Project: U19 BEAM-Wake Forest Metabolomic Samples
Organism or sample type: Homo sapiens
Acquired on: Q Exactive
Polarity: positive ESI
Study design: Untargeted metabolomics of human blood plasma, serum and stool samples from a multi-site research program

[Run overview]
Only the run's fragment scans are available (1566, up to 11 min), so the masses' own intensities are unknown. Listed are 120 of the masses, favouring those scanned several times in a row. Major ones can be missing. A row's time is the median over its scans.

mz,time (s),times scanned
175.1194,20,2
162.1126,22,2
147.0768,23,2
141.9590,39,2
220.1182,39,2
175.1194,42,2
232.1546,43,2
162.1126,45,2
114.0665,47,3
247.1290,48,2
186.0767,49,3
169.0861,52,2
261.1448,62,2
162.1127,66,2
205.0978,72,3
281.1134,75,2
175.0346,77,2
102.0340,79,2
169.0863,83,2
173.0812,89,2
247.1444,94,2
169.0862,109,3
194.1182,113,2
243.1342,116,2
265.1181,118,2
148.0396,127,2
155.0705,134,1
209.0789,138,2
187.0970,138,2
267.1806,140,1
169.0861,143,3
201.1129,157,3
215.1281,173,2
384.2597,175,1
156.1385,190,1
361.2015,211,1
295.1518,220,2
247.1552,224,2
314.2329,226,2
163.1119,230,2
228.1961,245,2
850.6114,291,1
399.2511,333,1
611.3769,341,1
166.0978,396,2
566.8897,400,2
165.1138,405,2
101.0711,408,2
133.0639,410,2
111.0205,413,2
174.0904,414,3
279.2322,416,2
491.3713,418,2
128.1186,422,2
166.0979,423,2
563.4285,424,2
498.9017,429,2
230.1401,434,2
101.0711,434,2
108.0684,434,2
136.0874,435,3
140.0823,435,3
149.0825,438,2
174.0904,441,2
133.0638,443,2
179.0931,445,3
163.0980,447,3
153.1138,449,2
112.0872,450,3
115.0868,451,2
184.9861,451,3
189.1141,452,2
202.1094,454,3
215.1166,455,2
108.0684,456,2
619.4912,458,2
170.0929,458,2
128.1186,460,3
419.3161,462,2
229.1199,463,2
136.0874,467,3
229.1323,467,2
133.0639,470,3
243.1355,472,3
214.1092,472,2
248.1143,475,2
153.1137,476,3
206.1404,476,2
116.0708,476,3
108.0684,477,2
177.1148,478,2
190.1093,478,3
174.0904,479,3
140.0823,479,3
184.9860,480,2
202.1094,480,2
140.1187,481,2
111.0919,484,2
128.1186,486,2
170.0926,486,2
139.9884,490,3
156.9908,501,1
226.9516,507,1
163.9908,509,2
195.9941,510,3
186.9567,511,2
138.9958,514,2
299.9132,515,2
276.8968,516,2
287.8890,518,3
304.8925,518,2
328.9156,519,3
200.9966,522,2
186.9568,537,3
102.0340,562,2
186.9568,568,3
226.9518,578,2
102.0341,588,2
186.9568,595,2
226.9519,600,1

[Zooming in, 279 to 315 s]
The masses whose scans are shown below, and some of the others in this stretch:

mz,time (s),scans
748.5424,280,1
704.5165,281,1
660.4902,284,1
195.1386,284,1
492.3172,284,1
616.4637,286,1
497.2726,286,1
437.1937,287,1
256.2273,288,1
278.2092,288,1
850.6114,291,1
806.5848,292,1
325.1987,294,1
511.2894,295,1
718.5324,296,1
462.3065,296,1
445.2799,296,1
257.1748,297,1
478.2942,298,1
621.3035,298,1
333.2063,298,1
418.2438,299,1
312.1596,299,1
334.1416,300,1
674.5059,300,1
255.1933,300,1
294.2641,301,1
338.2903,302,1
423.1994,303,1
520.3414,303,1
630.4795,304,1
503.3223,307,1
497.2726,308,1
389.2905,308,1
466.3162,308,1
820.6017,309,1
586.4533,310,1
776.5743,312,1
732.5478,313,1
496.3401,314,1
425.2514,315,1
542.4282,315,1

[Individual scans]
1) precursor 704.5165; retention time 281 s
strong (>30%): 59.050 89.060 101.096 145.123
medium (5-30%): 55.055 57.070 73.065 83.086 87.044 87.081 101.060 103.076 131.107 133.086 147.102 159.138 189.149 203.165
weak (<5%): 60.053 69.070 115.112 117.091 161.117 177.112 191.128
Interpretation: C34H74NO13+; most likely C34H70O13 as [M+NH4]+. No structure assigned. Class: Organooxygen compounds.
Peak formulas, by exact mass:
- m/z 203.165 C11H23O3+
- m/z 189.149 C10H21O3+
- m/z 177.112 C8H17O4+
- m/z 159.138 C9H19O2+
- m/z 147.102 C7H15O3+
- m/z 145.123 C8H17O2+
- m/z 133.086 C6H13O3+
- m/z 131.107 C7H15O2+
- m/z 117.091 C6H13O2+
- m/z 115.112 C7H15O+
- m/z 103.076 C5H11O2+
- m/z 101.096 C6H13O+
- m/z 101.060 C5H9O2+
- m/z 89.060 C4H9O2+
- m/z 87.081 C5H11O+
- m/z 87.044 C4H7O2+
- m/z 83.086 C6H11+
- m/z 73.065 C4H9O+
- m/z 59.050 C3H7O+
- m/z 57.070 C4H9+
- m/z 55.055 C4H7+

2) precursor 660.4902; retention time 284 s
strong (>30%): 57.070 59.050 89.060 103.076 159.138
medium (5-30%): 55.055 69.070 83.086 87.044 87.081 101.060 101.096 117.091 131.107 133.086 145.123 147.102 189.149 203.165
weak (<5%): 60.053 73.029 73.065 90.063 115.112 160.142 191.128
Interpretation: C32H70NO12+; most likely C32H66O12 as [M+NH4]+. No structure assigned. Class: Organooxygen compounds.
Peak formulas, by exact mass:
- m/z 203.165 C11H23O3+
- m/z 191.128 C9H19O4+
- m/z 189.149 C10H21O3+
- m/z 159.138 C9H19O2+
- m/z 147.102 C7H15O3+
- m/z 145.123 C8H17O2+
- m/z 133.086 C6H13O3+
- m/z 131.107 C7H15O2+
- m/z 117.091 C6H13O2+
- m/z 115.112 C7H15O+
- m/z 103.076 C5H11O2+
- m/z 101.096 C6H13O+
- m/z 101.060 C5H9O2+
- m/z 89.060 C4H9O2+
- m/z 87.081 C5H11O+
- m/z 87.044 C4H7O2+
- m/z 83.086 C6H11+
- m/z 73.065 C4H9O+
- m/z 69.070 C5H9+
- m/z 59.050 C3H7O+
- m/z 57.070 C4H9+
- m/z 55.055 C4H7+

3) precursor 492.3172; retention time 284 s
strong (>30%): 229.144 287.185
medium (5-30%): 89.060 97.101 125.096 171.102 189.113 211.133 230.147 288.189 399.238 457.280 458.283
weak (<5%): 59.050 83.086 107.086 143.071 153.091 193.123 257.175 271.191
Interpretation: C24H46NO9+; most likely C24H42O9 as [M+NH4]+. No structure assigned.
Peak formulas, by exact mass:
- m/z 457.280 C24H41O8+ (loss of H2O + NH3)
- m/z 399.238 C21H35O7+
- m/z 287.185 C15H27O5+
- m/z 271.191 C15H27O4+
- m/z 257.175 C14H25O4+
- m/z 229.144 C12H21O4+
- m/z 211.133 C12H19O3+
- m/z 189.113 C9H17O4+
- m/z 171.102 C9H15O3+
- m/z 125.096 C8H13O+
- m/z 97.101 C7H13+
- m/z 89.060 C4H9O2+

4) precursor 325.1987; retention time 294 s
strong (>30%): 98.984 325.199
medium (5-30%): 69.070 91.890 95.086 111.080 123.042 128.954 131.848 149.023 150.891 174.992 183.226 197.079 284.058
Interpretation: C16H30NaO5+; most likely C16H30O5 as [M+Na]+. No structure assigned. This ion alone may not settle the call.
Peak formulas, by exact mass:
- m/z 325.199 C16H30NaO5+ (precursor)
- m/z 197.079 C8H14NaO4+
- m/z 123.042 C5H8NaO2+
- m/z 111.080 C7H11O+
- m/z 95.086 C7H11+
- m/z 69.070 C5H9+

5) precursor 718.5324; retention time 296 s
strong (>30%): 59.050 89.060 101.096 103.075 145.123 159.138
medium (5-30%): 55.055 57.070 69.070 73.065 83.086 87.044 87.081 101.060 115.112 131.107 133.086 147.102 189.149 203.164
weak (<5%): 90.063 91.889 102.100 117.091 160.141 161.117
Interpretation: C35H76NO13+; most likely C35H72O13 as [M+NH4]+. No structure assigned. Class: Organooxygen compounds.
Peak formulas, by exact mass:
- m/z 203.164 C11H23O3+
- m/z 189.149 C10H21O3+
- m/z 159.138 C9H19O2+
- m/z 147.102 C7H15O3+
- m/z 145.123 C8H17O2+
- m/z 133.086 C6H13O3+
- m/z 131.107 C7H15O2+
- m/z 117.091 C6H13O2+
- m/z 115.112 C7H15O+
- m/z 103.075 C5H11O2+
- m/z 101.096 C6H13O+
- m/z 101.060 C5H9O2+
- m/z 89.060 C4H9O2+
- m/z 87.081 C5H11O+
- m/z 87.044 C4H7O2+
- m/z 83.086 C6H11+
- m/z 73.065 C4H9O+
- m/z 69.070 C5H9+
- m/z 59.050 C3H7O+
- m/z 57.070 C4H9+
- m/z 55.055 C4H7+

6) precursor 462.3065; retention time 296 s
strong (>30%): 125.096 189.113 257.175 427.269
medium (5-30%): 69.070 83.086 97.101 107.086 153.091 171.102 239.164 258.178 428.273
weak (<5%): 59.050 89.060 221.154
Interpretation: C23H44NO8+; most likely C23H40O8 as [M+NH4]+. No structure assigned.
Possible structures for C23H40O8 [M+NH4]+ (probability):
- 0.13 CC(C)(COC(=O)CCCCCCCC(=O)O)COC(=O)CCCCCCCC(=O)O (in silico)
- 0.03 O=C(O)CCCCCCCC(=O)OCCCCCOC(=O)CCCCCCCC(=O)O (in silico)
- 0.84 none of these
Peak formulas, by exact mass:
- m/z 427.269 C23H39O7+ (loss of H2O + NH3)
- m/z 257.175 C14H25O4+
- m/z 239.164 C14H23O3+
- m/z 221.154 C14H21O2+
- m/z 189.113 C9H17O4+
- m/z 171.102 C9H15O3+
- m/z 153.091 C9H13O2+
- m/z 125.096 C8H13O+
- m/z 107.086 C8H11+
- m/z 97.101 C7H13+
- m/z 89.060 C4H9O2+
- m/z 83.086 C6H11+
- m/z 69.070 C5H9+

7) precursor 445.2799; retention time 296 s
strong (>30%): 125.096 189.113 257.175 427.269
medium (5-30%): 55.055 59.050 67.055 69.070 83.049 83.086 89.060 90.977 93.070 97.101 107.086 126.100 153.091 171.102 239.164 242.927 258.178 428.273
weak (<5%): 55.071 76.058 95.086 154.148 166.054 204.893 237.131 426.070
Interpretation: Comes out with scan 6, and the two masses fit one molecule, C23H40O8, as [M+NH4]+ there and [M+H]+ here. The ion is then C23H41O8+.
Possible structures for C23H40O8 [M+H]+ (probability):
- 0.17 CC(C)(COC(=O)CCCCCCCC(=O)O)COC(=O)CCCCCCCC(=O)O (in silico)
- 0.03 O=C(O)CCCCCCCC(=O)OCCCCCOC(=O)CCCCCCCC(=O)O (in silico)
- 0.80 none of these
Peak formulas, by exact mass:
- m/z 427.269 C23H39O7+ (loss of H2O)
- m/z 257.175 C14H25O4+
- m/z 239.164 C14H23O3+
- m/z 189.113 C9H17O4+
- m/z 171.102 C9H15O3+
- m/z 153.091 C9H13O2+
- m/z 125.096 C8H13O+
- m/z 107.086 C8H11+
- m/z 97.101 C7H13+
- m/z 95.086 C7H11+
- m/z 93.070 C7H9+
- m/z 89.060 C4H9O2+
- m/z 83.086 C6H11+
- m/z 83.049 C5H7O+
- m/z 69.070 C5H9+
- m/z 67.055 C5H7+
- m/z 59.050 C3H7O+
- m/z 55.055 C4H7+

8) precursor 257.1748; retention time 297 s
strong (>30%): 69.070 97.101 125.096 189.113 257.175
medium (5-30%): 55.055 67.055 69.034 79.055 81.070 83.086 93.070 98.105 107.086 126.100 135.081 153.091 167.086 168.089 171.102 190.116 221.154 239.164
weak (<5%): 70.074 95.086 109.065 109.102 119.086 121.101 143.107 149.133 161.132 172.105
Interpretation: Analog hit: Azelaic acid | O=C(O)CCCCCCCC(=O)O | [M+H]+ | delta +68.0626 | +C5H8. Likely C14H24O4, observed as [M+H]+. Treat the relationship as a lead only.
Peak formulas, by exact mass:
- m/z 257.175 C14H25O4+ (precursor)
- m/z 239.164 C14H23O3+ (loss of H2O)
- m/z 221.154 C14H21O2+ (loss of 2 H2O)
- m/z 189.113 C9H17O4+ (loss of C5H8)
- m/z 171.102 C9H15O3+ (loss of C5H10O)
- m/z 161.132 C12H17+
- m/z 153.091 C9H13O2+
- m/z 149.133 C11H17+
- m/z 143.107 C8H15O2+
- m/z 135.081 C9H11O+
- m/z 125.096 C8H13O+
- m/z 109.102 C8H13+
- m/z 107.086 C8H11+
- m/z 97.101 C7H13+
- m/z 93.070 C7H9+
- m/z 83.086 C6H11+
- m/z 81.070 C6H9+
- m/z 79.055 C6H7+
- m/z 69.070 C5H9+
- m/z 69.034 C4H5O+
- m/z 67.055 C5H7+
- m/z 55.055 C4H7+

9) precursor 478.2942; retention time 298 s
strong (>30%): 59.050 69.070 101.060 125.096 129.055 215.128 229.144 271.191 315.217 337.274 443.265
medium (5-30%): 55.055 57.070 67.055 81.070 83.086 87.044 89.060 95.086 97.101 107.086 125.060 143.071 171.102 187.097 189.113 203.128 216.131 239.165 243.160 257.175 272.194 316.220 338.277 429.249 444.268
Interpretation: Level 3: LPE 18:2 | C23H44NO7P | [M+H]+.
Peak formulas, by exact mass:
- m/z 337.274 C21H37O3+
- m/z 271.191 C15H27O4+
- m/z 257.175 C14H25O4+
- m/z 243.160 C13H23O4+
- m/z 239.165 C14H23O3+
- m/z 229.144 C12H21O4+
- m/z 215.128 C11H19O4+
- m/z 203.128 C10H19O4+
- m/z 189.113 C9H17O4+
- m/z 187.097 C9H15O4+
- m/z 171.102 C9H15O3+
- m/z 143.071 C7H11O3+
- m/z 129.055 C6H9O3+
- m/z 125.096 C8H13O+
- m/z 125.060 C7H9O2+
- m/z 107.086 C8H11+
- m/z 101.060 C5H9O2+
- m/z 97.101 C7H13+
- m/z 95.086 C7H11+
- m/z 89.060 C4H9O2+
- m/z 87.044 C4H7O2+
- m/z 83.086 C6H11+
- m/z 81.070 C6H9+
- m/z 69.070 C5H9+
- m/z 67.055 C5H7+
- m/z 59.050 C3H7O+
- m/z 57.070 C4H9+
- m/z 55.055 C4H7+

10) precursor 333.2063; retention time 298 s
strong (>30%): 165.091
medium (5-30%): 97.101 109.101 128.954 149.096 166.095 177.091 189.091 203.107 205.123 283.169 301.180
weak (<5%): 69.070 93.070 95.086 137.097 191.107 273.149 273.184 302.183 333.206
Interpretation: C20H29O4+; most likely C20H28O4 as [M+H]+. No structure assigned.
Peak formulas, by exact mass:
- m/z 333.206 C20H29O4+ (precursor)
- m/z 301.180 C19H25O3+ (loss of CH4O)
- m/z 283.169 C19H23O2+
- m/z 273.149 C17H21O3+ (loss of C3H8O)
- m/z 205.123 C13H17O2+
- m/z 203.107 C13H15O2+
- m/z 191.107 C12H15O2+
- m/z 189.091 C12H13O2+
- m/z 177.091 C11H13O2+
- m/z 165.091 C10H13O2+
- m/z 149.096 C10H13O+
- m/z 109.101 C8H13+
- m/z 97.101 C7H13+

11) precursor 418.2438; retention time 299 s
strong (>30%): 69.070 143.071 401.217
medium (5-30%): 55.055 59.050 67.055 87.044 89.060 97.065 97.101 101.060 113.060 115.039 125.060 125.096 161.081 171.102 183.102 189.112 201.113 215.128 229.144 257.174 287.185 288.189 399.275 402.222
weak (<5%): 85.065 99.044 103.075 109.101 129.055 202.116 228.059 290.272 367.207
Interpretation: Best ion formula, uncertain: C20H36NO8+.
Possible structures for C20H32O8 [M+NH4]+ (probability):
- 0.04 CC1COC(=O)CCCCCC(=O)OCC(C)OC(=O)CCCCCC(=O)O1
- 0.04 (AA-BD)2 cylic, O=C1CCCCC(=O)OCCCCOC(=O)CCCCC(=O)OCCCCO1
- 0.03 CC1COC(=O)CCCCCC(=O)OC(C)COC(=O)CCCCCC(=O)O1
- 0.89 none of these
Peak formulas, by exact mass:
- m/z 401.217 C20H33O8+ (loss of NH3)
- m/z 287.185 C15H27O5+
- m/z 229.144 C12H21O4+
- m/z 215.128 C11H19O4+
- m/z 201.113 C10H17O4+
- m/z 189.112 C9H17O4+
- m/z 183.102 C10H15O3+
- m/z 171.102 C9H15O3+
- m/z 161.081 C7H13O4+
- m/z 143.071 C7H11O3+
- m/z 129.055 C6H9O3+
- m/z 125.096 C8H13O+
- m/z 125.060 C7H9O2+
- m/z 115.039 C5H7O3+
- m/z 113.060 C6H9O2+
- m/z 109.101 C8H13+
- m/z 103.075 C5H11O2+
- m/z 101.060 C5H9O2+
- m/z 99.044 C5H7O2+
- m/z 97.101 C7H13+
- m/z 97.065 C6H9O+
- m/z 89.060 C4H9O2+
- m/z 87.044 C4H7O2+
- m/z 85.065 C5H9O+
- m/z 69.070 C5H9+
- m/z 67.055 C5H7+
- m/z 59.050 C3H7O+
- m/z 55.055 C4H7+

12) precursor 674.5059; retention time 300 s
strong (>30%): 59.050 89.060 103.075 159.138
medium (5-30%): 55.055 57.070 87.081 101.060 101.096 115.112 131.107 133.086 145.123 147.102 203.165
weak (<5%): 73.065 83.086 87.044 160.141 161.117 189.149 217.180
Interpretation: C33H72NO12+; most likely C33H68O12 as [M+NH4]+. No structure assigned. Class: Organooxygen compounds.
Peak formulas, by exact mass:
- m/z 217.180 C12H25O3+
- m/z 203.165 C11H23O3+
- m/z 159.138 C9H19O2+
- m/z 147.102 C7H15O3+
- m/z 145.123 C8H17O2+
- m/z 133.086 C6H13O3+
- m/z 131.107 C7H15O2+
- m/z 115.112 C7H15O+
- m/z 103.075 C5H11O2+
- m/z 101.096 C6H13O+
- m/z 101.060 C5H9O2+
- m/z 89.060 C4H9O2+
- m/z 87.081 C5H11O+
- m/z 83.086 C6H11+
- m/z 59.050 C3H7O+
- m/z 57.070 C4H9+
- m/z 55.055 C4H7+

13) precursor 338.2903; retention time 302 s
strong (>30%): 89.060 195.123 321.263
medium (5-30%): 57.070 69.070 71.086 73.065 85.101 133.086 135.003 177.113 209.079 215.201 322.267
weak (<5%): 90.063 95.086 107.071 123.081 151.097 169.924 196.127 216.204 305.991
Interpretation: C17H40NO5+; most likely C17H36O5 as [M+NH4]+. No structure assigned. Class: Organooxygen compounds.
Possible structures for C17H36O5 [M+NH4]+ (probability):
- 0.29 2-[2-[2-(2-nonoxyethoxy)ethoxy]ethoxy]ethanol, CCCCCCCCCOCCOCCOCCOCCO
- 0.18 2-[2-[2-[2-(7-methyloctoxy)ethoxy]ethoxy]ethoxy]ethanol, CC(C)CCCCCCOCCOCCOCCOCCO
- 0.09 2-[2-[2-[2-(6-methyloctoxy)ethoxy]ethoxy]ethoxy]ethanol, CCC(C)CCCCCOCCOCCOCCOCCO
- 0.44 none of these
Peak formulas, by exact mass:
- m/z 321.263 C17H37O5+ (loss of NH3)
- m/z 195.123 C8H19O5+
- m/z 151.097 C6H15O4+
- m/z 107.071 C4H11O3+
- m/z 85.101 C6H13+
- m/z 73.065 C4H9O+
- m/z 71.086 C5H11+
- m/z 69.070 C5H9+
- m/z 57.070 C4H9+

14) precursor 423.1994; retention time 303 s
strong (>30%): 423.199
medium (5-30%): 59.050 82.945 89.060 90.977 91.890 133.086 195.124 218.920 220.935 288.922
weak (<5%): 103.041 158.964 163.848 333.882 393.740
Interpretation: Best ion formula, uncertain: C20H32NaO8+. This ion alone may not settle the call.

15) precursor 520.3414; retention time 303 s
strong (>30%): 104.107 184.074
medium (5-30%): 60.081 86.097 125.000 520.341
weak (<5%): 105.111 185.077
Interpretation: Fragments are those of a lysophosphatidylcholine. Mass fits LPC 18:2, C26H50NO7P, as [M+H]+. Double-bond position and branching are not determined.
Peak formulas, by exact mass:
- m/z 520.341 C26H51NO7P+ (precursor)
- m/z 184.074 C5H15NO4P+
- m/z 125.000 C2H6O4P+
- m/z 104.107 C5H14NO+
- m/z 86.097 C5H12N+
- m/z 60.081 C3H10N+

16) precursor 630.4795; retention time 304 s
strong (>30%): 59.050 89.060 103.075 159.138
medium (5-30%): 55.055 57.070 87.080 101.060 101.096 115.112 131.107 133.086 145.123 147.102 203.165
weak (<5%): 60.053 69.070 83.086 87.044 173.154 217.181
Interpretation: C31H68NO11+; most likely C31H64O11 as [M+NH4]+. No structure assigned. Class: Organooxygen compounds.
Peak formulas, by exact mass:
- m/z 203.165 C11H23O3+
- m/z 159.138 C9H19O2+
- m/z 147.102 C7H15O3+
- m/z 145.123 C8H17O2+
- m/z 133.086 C6H13O3+
- m/z 131.107 C7H15O2+
- m/z 115.112 C7H15O+
- m/z 103.075 C5H11O2+
- m/z 101.096 C6H13O+
- m/z 101.060 C5H9O2+
- m/z 89.060 C4H9O2+
- m/z 87.080 C5H11O+
- m/z 83.086 C6H11+
- m/z 69.070 C5H9+
- m/z 59.050 C3H7O+
- m/z 57.070 C4H9+
- m/z 55.055 C4H7+

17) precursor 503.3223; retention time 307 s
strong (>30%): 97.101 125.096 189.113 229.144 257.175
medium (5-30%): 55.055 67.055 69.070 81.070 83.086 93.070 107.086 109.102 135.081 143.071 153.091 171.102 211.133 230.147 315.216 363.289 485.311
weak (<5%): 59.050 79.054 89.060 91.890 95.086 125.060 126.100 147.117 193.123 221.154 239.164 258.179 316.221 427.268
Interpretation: C26H47O9+; most likely C26H46O9 as [M+H]+. No structure assigned.
Peak formulas, by exact mass:
- m/z 485.311 C26H45O8+ (loss of H2O)
- m/z 315.216 C17H31O5+
- m/z 257.175 C14H25O4+
- m/z 229.144 C12H21O4+
- m/z 221.154 C14H21O2+
- m/z 211.133 C12H19O3+
- m/z 193.123 C12H17O2+
- m/z 189.113 C9H17O4+
- m/z 171.102 C9H15O3+
- m/z 153.091 C9H13O2+
- m/z 147.117 C11H15+
- m/z 143.071 C7H11O3+
- m/z 135.081 C9H11O+
- m/z 125.096 C8H13O+
- m/z 109.102 C8H13+
- m/z 107.086 C8H11+
- m/z 97.101 C7H13+
- m/z 95.086 C7H11+
- m/z 93.070 C7H9+
- m/z 89.060 C4H9O2+
- m/z 83.086 C6H11+
- m/z 81.070 C6H9+
- m/z 79.054 C6H7+
- m/z 69.070 C5H9+
- m/z 67.055 C5H7+
- m/z 55.055 C4H7+

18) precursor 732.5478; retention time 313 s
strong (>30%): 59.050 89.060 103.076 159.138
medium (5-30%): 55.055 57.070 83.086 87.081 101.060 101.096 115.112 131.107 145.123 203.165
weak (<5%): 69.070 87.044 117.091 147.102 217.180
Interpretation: C36H78NO13+; most likely C36H74O13 as [M+NH4]+. No structure assigned. Class: Organooxygen compounds.
Peak formulas, by exact mass:
- m/z 203.165 C11H23O3+
- m/z 159.138 C9H19O2+
- m/z 145.123 C8H17O2+
- m/z 131.107 C7H15O2+
- m/z 115.112 C7H15O+
- m/z 103.076 C5H11O2+
- m/z 101.096 C6H13O+
- m/z 101.060 C5H9O2+
- m/z 89.060 C4H9O2+
- m/z 87.081 C5H11O+
- m/z 87.044 C4H7O2+
- m/z 83.086 C6H11+
- m/z 69.070 C5H9+
- m/z 59.050 C3H7O+
- m/z 57.070 C4H9+
- m/z 55.055 C4H7+

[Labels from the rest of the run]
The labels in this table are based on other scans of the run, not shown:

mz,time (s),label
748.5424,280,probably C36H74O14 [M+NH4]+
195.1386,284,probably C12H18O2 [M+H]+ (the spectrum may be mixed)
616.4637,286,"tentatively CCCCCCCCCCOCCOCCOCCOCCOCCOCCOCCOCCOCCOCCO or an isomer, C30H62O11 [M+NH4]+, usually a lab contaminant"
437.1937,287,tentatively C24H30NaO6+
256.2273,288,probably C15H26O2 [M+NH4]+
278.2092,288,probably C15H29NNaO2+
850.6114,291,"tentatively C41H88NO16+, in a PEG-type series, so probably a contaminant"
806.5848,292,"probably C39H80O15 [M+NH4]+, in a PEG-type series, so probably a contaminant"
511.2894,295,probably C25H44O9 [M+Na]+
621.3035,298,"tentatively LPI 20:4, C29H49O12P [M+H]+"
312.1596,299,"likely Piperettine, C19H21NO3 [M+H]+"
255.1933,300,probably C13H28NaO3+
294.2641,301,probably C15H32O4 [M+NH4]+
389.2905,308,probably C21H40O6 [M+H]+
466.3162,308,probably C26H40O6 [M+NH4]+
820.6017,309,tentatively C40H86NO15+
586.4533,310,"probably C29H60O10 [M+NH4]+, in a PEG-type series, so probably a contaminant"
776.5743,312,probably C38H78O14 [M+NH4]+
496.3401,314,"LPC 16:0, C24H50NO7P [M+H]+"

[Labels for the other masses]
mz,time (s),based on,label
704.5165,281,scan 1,probably C34H70O13 [M+NH4]+
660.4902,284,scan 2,probably C32H66O12 [M+NH4]+
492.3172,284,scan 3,probably C24H42O9 [M+NH4]+
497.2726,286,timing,probably [M+Na]+ of the molecule that gives 492.3172 (C24H42O9)
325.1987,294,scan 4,probably C16H30O5 [M+Na]+
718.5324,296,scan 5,"probably C35H72O13 [M+NH4]+, in a PEG-type series, so probably a contaminant"
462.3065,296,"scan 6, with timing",probably [M+NH4]+ of the molecule that gives 445.2799 (C23H40O8)
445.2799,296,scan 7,probably C23H40O8 [M+H]+
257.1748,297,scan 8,probably C14H24O4 [M+H]+
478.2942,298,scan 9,"LPE 18:2, C23H44NO7P [M+H]+"
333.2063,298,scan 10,probably C20H28O4 [M+H]+
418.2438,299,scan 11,tentatively C20H36NO8+
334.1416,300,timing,probably [M+Na]+ of the molecule that gives 312.1596 (likely Piperettine)
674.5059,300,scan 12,"probably C33H68O12 [M+NH4]+, in a PEG-type series, so probably a contaminant"
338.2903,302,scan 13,probably C17H36O5 [M+NH4]+
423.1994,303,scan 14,tentatively C20H32NaO8+
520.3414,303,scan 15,"LPC 18:2, C26H50NO7P [M+H]+"
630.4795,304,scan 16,"probably C31H64O11 [M+NH4]+, in a PEG-type series, so probably a contaminant"
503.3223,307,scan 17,probably C26H46O9 [M+H]+
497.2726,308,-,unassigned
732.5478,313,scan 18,probably C36H74O13 [M+NH4]+
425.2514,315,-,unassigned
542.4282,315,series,"likely a PEG-type polymer or detergent, in a series 44.026 Da apart in neutral mass"

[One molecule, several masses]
- At 284 s, 2 masses probably come from one molecule, C24H42O9: 492.3172 [M+NH4]+ and 497.2726 [M+Na]+.
- At 296 s, 2 masses probably come from one molecule, C23H40O8: 445.2799 [M+H]+ and 462.3065 [M+NH4]+.
- At 299 s, 2 masses probably come from one molecule, likely Piperettine (C19H21NO3): 312.1596 [M+H]+ and 334.1416 [M+Na]+.